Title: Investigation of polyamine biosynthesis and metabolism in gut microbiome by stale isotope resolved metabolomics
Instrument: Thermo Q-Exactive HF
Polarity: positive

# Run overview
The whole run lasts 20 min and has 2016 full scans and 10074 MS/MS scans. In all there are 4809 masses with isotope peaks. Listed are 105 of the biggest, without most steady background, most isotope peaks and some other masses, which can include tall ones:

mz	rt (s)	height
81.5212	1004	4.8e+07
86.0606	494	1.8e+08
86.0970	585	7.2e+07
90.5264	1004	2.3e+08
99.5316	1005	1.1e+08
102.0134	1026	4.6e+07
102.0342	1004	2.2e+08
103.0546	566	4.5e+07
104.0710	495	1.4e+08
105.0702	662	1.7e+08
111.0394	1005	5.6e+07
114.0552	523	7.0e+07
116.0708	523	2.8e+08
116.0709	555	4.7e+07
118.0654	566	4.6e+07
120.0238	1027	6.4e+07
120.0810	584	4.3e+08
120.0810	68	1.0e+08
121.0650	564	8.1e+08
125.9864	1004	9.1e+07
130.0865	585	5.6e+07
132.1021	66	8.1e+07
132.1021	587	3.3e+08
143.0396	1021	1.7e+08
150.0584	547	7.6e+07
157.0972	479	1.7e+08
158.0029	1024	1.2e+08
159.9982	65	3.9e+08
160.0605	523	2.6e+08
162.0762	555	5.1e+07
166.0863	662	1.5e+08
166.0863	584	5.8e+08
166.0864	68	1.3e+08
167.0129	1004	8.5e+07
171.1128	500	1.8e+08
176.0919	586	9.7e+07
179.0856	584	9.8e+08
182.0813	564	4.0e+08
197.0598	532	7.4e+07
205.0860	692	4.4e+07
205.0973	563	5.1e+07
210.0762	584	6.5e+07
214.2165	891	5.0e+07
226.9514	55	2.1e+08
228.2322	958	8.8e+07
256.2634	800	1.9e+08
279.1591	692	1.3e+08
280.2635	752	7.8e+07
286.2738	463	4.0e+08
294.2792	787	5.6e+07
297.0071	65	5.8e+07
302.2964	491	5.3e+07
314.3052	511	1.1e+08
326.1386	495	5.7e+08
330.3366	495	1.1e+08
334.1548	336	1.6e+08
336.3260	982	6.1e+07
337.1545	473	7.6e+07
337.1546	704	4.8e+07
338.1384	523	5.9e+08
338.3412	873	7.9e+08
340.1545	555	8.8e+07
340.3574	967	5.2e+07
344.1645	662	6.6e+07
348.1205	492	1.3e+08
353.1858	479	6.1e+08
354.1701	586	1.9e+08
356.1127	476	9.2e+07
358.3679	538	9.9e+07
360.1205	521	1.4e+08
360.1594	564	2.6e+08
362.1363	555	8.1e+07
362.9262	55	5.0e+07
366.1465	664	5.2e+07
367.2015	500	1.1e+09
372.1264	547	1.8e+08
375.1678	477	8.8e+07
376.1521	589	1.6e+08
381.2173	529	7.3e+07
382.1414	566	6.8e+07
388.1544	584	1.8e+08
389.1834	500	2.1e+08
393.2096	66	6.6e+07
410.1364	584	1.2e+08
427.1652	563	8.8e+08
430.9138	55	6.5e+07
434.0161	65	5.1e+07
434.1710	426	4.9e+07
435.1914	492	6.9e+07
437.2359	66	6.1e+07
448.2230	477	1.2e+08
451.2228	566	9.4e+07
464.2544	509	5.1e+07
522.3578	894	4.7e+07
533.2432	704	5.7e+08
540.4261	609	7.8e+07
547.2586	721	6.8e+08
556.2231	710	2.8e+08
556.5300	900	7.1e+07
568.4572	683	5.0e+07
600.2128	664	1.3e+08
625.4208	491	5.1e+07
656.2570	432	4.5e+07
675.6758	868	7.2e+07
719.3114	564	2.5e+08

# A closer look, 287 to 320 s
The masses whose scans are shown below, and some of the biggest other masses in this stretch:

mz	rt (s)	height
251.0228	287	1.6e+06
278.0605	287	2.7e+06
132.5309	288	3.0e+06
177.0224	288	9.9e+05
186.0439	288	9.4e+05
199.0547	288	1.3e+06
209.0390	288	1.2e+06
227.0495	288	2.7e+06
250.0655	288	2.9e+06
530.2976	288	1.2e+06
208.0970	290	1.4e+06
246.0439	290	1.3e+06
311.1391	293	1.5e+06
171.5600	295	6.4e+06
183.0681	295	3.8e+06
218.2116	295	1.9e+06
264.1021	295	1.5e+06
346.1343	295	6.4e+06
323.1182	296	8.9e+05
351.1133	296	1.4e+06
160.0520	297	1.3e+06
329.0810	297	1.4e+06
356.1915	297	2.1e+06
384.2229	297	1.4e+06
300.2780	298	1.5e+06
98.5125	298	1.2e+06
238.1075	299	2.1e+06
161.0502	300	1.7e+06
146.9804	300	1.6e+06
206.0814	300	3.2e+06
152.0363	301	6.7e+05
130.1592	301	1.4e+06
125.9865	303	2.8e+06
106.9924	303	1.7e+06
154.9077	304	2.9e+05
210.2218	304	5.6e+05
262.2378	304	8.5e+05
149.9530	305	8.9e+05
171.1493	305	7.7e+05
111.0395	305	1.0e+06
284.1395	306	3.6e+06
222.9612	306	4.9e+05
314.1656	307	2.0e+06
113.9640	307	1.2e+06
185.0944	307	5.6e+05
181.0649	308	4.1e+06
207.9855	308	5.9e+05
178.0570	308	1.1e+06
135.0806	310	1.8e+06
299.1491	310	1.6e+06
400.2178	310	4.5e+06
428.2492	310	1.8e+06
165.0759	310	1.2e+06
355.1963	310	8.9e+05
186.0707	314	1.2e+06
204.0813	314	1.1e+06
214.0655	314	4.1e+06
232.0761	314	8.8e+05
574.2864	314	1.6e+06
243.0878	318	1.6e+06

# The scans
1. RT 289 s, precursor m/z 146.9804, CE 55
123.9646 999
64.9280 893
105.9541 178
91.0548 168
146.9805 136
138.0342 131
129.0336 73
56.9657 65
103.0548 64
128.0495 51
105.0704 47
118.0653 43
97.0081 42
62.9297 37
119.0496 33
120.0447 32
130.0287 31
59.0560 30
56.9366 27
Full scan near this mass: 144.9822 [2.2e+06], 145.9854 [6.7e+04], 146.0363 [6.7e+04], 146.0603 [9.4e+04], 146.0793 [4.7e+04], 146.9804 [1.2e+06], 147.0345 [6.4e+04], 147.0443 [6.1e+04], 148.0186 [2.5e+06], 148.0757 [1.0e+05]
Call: Reads as inorganic or metal-containing ion.

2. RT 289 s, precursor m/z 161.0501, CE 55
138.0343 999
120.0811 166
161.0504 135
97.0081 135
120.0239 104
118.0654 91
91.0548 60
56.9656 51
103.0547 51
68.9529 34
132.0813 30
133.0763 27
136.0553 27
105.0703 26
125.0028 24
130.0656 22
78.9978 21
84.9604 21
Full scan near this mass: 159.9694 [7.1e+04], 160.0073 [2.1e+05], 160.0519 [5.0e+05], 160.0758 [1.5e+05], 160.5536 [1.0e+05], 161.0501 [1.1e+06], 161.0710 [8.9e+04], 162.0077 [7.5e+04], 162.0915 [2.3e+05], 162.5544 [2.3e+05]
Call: No confident formula. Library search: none.

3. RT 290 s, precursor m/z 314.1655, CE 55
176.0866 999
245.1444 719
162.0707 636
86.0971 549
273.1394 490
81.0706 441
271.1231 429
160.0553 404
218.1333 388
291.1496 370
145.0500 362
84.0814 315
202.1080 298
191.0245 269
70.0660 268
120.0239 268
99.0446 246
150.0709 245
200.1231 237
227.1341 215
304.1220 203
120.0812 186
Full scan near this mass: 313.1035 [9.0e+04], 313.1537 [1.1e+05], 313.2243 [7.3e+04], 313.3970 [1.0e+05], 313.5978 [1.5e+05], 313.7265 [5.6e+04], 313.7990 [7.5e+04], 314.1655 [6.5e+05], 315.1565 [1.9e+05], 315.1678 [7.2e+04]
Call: Small ions: 120.0812 C8H10N+, 99.0446 C5H7O2+, 86.0971 C5H12N+, 84.0814 C5H10N+, 81.0706 C6H9+, 70.0660 C4H8N+. Often a marker: 120.0812 (phenylalanine immonium), 86.0971 (leucine or isoleucine immonium), 84.0814 (lysine or pipecolate immonium); isomers are possible. No confident formula. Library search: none.

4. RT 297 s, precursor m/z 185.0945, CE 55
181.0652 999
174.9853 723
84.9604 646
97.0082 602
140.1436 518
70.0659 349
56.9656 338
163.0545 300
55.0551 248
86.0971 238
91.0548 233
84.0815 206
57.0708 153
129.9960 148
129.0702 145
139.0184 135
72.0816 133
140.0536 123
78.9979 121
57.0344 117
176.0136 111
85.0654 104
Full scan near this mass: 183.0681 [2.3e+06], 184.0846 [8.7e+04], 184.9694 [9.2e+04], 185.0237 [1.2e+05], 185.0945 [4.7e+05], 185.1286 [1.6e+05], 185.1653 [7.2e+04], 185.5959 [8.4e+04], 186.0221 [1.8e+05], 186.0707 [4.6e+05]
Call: Small ions: 129.0702 C10H9+, 91.0548 C7H7+, 86.0971 C5H12N+, 85.0654 C5H9O+, 84.0815 C5H10N+, 72.0816 C4H10N+, 70.0659 C4H8N+. Often a marker: 91.0548 (benzyl or tropylium), 86.0971 (leucine or isoleucine immonium), 84.0815 (lysine or pipecolate immonium); isomers are possible. No confident formula. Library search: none. The spectrum may be mixed.

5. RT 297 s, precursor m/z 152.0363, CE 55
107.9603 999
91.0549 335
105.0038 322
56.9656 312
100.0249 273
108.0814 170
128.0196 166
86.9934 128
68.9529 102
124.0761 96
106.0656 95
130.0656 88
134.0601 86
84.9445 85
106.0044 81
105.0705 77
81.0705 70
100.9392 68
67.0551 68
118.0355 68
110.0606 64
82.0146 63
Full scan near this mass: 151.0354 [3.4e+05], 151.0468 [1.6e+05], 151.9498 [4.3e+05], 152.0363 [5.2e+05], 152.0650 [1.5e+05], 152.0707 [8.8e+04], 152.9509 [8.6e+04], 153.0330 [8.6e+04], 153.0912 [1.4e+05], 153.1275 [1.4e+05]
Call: No confident formula. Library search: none. The spectrum may be mixed.

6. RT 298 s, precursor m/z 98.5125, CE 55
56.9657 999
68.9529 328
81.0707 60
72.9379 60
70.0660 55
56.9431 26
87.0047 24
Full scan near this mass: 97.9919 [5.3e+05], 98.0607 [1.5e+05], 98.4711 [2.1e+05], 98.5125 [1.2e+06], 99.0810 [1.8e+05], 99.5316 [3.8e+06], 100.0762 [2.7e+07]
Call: No confident formula. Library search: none. The spectrum may be mixed.

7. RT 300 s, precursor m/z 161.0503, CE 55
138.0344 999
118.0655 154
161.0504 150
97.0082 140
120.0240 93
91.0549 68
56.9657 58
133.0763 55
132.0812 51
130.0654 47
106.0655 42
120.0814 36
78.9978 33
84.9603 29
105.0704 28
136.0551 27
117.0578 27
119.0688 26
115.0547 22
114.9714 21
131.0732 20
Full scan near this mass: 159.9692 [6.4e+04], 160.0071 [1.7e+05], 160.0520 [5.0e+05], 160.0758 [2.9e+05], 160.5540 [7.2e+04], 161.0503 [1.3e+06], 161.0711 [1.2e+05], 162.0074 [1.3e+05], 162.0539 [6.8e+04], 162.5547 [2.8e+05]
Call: No confident formula. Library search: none.

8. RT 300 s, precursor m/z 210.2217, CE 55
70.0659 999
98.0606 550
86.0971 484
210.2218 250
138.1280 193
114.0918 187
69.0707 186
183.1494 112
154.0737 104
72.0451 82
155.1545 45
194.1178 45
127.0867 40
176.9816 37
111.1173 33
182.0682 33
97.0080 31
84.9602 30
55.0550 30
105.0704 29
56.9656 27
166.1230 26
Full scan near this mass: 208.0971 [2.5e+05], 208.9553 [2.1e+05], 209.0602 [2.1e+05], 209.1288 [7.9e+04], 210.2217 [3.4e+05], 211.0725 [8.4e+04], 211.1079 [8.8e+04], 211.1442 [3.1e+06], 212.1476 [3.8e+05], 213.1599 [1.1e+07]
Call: C14H28N+; most likely C14H27N as [M+H]+. No structure assigned.
Peaks: 69.0707 C5H9+ (loss of C9H19N) | 70.0659 C4H8N+ (loss of C10H20) | 86.0971 C5H12N+ (loss of C9H16) | 138.1280 C9H16N+ (loss of C5H12) | 210.2218 C14H28N+ precursor

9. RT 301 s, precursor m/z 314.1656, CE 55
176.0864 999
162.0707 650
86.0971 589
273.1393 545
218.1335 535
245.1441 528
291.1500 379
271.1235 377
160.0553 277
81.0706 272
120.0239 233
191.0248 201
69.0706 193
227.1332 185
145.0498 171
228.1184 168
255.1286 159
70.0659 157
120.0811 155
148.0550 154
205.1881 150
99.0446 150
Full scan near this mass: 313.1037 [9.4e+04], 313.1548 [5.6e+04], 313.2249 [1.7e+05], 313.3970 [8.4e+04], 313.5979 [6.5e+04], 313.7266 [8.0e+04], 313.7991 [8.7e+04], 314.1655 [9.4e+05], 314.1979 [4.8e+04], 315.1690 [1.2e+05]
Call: Small ions: 120.0811 C8H10N+, 99.0446 C5H7O2+, 86.0971 C5H12N+, 81.0706 C6H9+, 70.0659 C4H8N+, 69.0706 C5H9+. Often a marker: 120.0811 (phenylalanine immonium), 86.0971 (leucine or isoleucine immonium), 70.0659 (proline immonium); isomers are possible. No confident formula. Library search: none.

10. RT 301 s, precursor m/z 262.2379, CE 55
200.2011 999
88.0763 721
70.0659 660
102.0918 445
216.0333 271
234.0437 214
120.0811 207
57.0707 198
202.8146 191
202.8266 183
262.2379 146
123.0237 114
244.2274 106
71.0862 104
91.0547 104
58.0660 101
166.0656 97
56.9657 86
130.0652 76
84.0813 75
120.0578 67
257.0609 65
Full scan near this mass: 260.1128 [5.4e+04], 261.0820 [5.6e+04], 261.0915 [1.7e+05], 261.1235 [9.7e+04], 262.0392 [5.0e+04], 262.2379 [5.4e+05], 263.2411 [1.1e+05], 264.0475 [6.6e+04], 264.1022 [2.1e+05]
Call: [M+H]+ of C14H31NO3; best candidate, uncertain: 2-[2-(2-hydroxyethoxy)ethyl-octylamino]ethanol, CCCCCCCCN(CCO)CCOCCO. Likely class: Organonitrogen compounds.
Peaks: 57.0707 C4H9+ | 58.0660 C3H8N+ | 70.0659 C4H8N+ | 71.0862 C5H11+ (loss of C9H21NO3) | 84.0813 C5H10N+ | 88.0763 C4H10NO+ (loss of C10H22O2) | 91.0547 C7H7+ | 102.0918 C5H12NO+ (loss of C9H20O2) | 200.2011 C12H26NO+ (loss of C2H6O2) | 244.2274 C14H30NO2+ (loss of H2O) | 262.2379 C14H32NO3+ precursor
Possible structures for C14H31NO3 [M+H]+ (probability): 2-[2-(2-hydroxyethoxy)ethyl-octylamino]ethanol, CCCCCCCCN(CCO)CCOCCO: 0.64 | other: 0.36

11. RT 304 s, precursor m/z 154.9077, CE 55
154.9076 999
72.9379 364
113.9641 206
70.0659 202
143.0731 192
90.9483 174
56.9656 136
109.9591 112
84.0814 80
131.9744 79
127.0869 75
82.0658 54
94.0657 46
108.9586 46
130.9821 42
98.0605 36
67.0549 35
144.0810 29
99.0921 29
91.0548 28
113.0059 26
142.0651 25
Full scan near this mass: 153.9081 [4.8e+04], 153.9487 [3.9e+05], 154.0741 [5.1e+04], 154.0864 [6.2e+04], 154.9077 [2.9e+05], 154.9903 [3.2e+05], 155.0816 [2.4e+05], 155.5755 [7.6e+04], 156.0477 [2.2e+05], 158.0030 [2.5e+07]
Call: No confident formula. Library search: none. The spectrum may be mixed.

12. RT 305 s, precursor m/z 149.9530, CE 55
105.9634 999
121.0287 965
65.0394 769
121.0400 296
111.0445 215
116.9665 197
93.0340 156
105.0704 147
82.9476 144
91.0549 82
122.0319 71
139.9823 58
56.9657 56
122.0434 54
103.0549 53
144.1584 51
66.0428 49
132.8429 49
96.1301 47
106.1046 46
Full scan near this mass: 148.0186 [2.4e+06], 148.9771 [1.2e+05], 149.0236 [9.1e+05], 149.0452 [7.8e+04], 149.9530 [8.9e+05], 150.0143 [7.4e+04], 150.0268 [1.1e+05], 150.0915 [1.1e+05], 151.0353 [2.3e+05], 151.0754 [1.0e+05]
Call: Precursor loses CO2 to 105.9634. No confident formula. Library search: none.

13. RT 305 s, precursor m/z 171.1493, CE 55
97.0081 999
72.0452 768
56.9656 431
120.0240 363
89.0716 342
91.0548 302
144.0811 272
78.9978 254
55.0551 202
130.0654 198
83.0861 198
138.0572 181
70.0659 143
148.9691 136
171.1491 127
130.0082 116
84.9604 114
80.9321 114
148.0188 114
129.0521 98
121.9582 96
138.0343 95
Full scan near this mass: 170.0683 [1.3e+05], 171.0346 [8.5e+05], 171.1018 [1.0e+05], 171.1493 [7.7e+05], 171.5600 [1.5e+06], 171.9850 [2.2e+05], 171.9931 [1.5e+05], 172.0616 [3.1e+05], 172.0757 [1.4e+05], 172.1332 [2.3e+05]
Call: Ion formula probably C9H19N2O+. Much of the strong signal is not assigned to this ion. The spectrum may be mixed.

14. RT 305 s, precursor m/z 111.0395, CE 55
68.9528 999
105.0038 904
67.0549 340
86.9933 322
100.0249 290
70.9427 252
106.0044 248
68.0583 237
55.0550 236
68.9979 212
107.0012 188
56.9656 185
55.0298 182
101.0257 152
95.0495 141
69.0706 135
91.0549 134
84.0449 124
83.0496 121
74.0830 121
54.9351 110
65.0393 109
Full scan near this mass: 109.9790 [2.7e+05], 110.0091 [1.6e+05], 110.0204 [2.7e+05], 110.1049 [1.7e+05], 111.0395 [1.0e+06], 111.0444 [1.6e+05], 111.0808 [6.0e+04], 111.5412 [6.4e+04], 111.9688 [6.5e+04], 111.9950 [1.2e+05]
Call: No confident formula. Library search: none.

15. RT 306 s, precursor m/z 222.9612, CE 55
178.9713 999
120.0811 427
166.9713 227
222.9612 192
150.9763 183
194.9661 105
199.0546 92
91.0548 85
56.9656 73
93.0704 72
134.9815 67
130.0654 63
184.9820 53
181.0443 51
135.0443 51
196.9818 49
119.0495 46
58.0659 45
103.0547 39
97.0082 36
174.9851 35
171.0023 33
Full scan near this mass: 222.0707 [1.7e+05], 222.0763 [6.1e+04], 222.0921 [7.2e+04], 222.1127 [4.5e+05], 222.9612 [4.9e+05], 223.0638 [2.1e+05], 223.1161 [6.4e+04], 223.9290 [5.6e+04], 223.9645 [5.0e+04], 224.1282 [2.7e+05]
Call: Reads as inorganic or metal-containing ion.

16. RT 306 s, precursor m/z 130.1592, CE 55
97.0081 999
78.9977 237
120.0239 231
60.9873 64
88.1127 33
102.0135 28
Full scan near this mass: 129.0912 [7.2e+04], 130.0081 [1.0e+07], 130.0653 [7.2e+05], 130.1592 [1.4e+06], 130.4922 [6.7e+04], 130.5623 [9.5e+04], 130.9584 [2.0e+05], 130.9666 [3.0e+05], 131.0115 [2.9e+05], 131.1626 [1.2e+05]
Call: Ion formula probably C8H20N+. Much of the strong signal is not assigned to this ion. The spectrum may be mixed.

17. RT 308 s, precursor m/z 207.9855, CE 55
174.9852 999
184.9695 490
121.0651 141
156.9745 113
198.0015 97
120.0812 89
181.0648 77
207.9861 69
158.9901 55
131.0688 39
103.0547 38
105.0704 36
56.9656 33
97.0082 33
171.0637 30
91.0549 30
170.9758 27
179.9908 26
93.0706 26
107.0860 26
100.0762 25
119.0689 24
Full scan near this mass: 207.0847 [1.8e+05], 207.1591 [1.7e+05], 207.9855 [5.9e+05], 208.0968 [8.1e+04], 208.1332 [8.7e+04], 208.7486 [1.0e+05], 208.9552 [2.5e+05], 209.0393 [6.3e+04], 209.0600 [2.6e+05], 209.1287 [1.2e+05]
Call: Reads as inorganic or metal-containing ion.

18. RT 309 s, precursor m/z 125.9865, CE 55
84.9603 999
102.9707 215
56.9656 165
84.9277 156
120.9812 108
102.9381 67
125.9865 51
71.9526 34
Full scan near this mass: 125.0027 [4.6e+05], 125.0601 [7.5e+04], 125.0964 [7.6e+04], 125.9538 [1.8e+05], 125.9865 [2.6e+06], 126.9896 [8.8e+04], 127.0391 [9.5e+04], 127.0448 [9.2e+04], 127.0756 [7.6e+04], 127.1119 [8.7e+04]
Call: Reads as calcium adduct ion (CaC3H4NO2+).

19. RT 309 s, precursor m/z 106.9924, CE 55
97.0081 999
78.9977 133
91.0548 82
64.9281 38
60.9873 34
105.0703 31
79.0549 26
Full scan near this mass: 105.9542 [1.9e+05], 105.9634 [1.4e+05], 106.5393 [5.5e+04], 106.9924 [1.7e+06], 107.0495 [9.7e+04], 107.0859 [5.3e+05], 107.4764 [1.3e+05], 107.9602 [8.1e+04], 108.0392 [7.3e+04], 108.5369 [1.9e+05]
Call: Reads as aluminium adduct ion (AlCH4O4+).

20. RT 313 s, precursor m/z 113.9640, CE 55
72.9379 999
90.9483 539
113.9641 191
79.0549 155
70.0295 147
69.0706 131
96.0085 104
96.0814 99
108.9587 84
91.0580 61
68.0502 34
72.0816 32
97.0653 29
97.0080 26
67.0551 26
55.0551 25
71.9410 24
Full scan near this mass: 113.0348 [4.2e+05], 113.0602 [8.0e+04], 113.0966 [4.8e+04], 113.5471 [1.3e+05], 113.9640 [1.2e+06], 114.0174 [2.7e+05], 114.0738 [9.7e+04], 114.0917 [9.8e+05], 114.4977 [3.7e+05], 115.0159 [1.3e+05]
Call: Reads as iron adduct ion (FeC2H4NO+). The spectrum may be mixed.

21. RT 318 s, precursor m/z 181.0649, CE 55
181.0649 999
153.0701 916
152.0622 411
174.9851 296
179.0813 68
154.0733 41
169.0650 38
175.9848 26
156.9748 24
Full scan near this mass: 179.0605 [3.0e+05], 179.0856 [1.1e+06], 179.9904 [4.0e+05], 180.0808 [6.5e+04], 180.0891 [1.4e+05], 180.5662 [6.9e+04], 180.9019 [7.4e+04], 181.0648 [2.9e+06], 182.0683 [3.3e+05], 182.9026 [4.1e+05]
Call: C13H9O+; most likely C13H8O as [M+H]+. No structure assigned.
Peaks: 152.0622 C12H8+• | 153.0701 C12H9+ (loss of CO) | 181.0649 C13H9O+ precursor
Possible structures for C13H8O [M+H]+ (probability): Fluorenone, O=C1c2ccccc2-c2ccccc21: 0.43 | Phenalen-1-one, O=C1C=Cc2cccc3cccc1c23: 0.06 | other: 0.51

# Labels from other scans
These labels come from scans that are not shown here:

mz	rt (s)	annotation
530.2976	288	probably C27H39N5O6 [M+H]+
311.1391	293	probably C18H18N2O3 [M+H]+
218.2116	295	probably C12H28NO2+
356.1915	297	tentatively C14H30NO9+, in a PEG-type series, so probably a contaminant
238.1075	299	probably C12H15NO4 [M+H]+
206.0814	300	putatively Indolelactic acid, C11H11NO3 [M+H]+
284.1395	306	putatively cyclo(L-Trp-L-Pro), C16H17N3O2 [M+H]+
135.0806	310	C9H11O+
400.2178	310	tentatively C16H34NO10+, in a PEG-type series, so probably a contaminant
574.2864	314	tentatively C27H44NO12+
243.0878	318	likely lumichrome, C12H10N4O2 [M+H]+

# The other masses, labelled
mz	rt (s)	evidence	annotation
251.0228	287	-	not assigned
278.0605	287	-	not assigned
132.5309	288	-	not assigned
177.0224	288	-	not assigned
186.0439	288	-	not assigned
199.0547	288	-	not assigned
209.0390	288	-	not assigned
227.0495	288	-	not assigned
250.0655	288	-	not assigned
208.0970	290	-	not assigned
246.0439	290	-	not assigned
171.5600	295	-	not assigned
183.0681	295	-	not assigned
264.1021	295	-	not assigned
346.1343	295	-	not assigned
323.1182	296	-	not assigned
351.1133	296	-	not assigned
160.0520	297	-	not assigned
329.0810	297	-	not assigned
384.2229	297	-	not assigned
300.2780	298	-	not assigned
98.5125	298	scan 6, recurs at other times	not assigned (perhaps background, or a peak's tail)
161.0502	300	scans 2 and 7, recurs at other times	not assigned (perhaps background, or a peak's tail)
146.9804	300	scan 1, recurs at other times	probably an inorganic or metal-containing ion (perhaps background, or a peak's tail)
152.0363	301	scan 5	not assigned
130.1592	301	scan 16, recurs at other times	tentatively C8H20N+ (the spectrum may be mixed) (perhaps background, or a peak's tail)
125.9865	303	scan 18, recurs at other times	probably a calcium adduct ion (perhaps background, or a peak's tail)
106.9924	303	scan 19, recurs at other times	probably an aluminium adduct ion (perhaps background, or a peak's tail)
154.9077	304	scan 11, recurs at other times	not assigned (perhaps background, or a peak's tail)
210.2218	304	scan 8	probably C14H27N [M+H]+
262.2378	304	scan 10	tentatively 2-[2-(2-hydroxyethoxy)ethyl-octylamino]ethanol, C14H31NO3 [M+H]+, usually a lab contaminant
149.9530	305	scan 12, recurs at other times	not assigned (perhaps background, or a peak's tail)
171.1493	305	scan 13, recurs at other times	tentatively C9H19N2O+ (the spectrum may be mixed) (perhaps background, or a peak's tail)
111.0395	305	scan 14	not assigned
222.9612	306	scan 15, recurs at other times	probably an inorganic or metal-containing ion (perhaps background, or a peak's tail)
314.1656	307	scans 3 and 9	not assigned
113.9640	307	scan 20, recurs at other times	probably an iron adduct ion (perhaps background, or a peak's tail)
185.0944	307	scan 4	not assigned
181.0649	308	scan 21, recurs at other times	probably C13H8O [M+H]+ (perhaps background, or a peak's tail)
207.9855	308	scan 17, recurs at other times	probably an inorganic or metal-containing ion (perhaps background, or a peak's tail)
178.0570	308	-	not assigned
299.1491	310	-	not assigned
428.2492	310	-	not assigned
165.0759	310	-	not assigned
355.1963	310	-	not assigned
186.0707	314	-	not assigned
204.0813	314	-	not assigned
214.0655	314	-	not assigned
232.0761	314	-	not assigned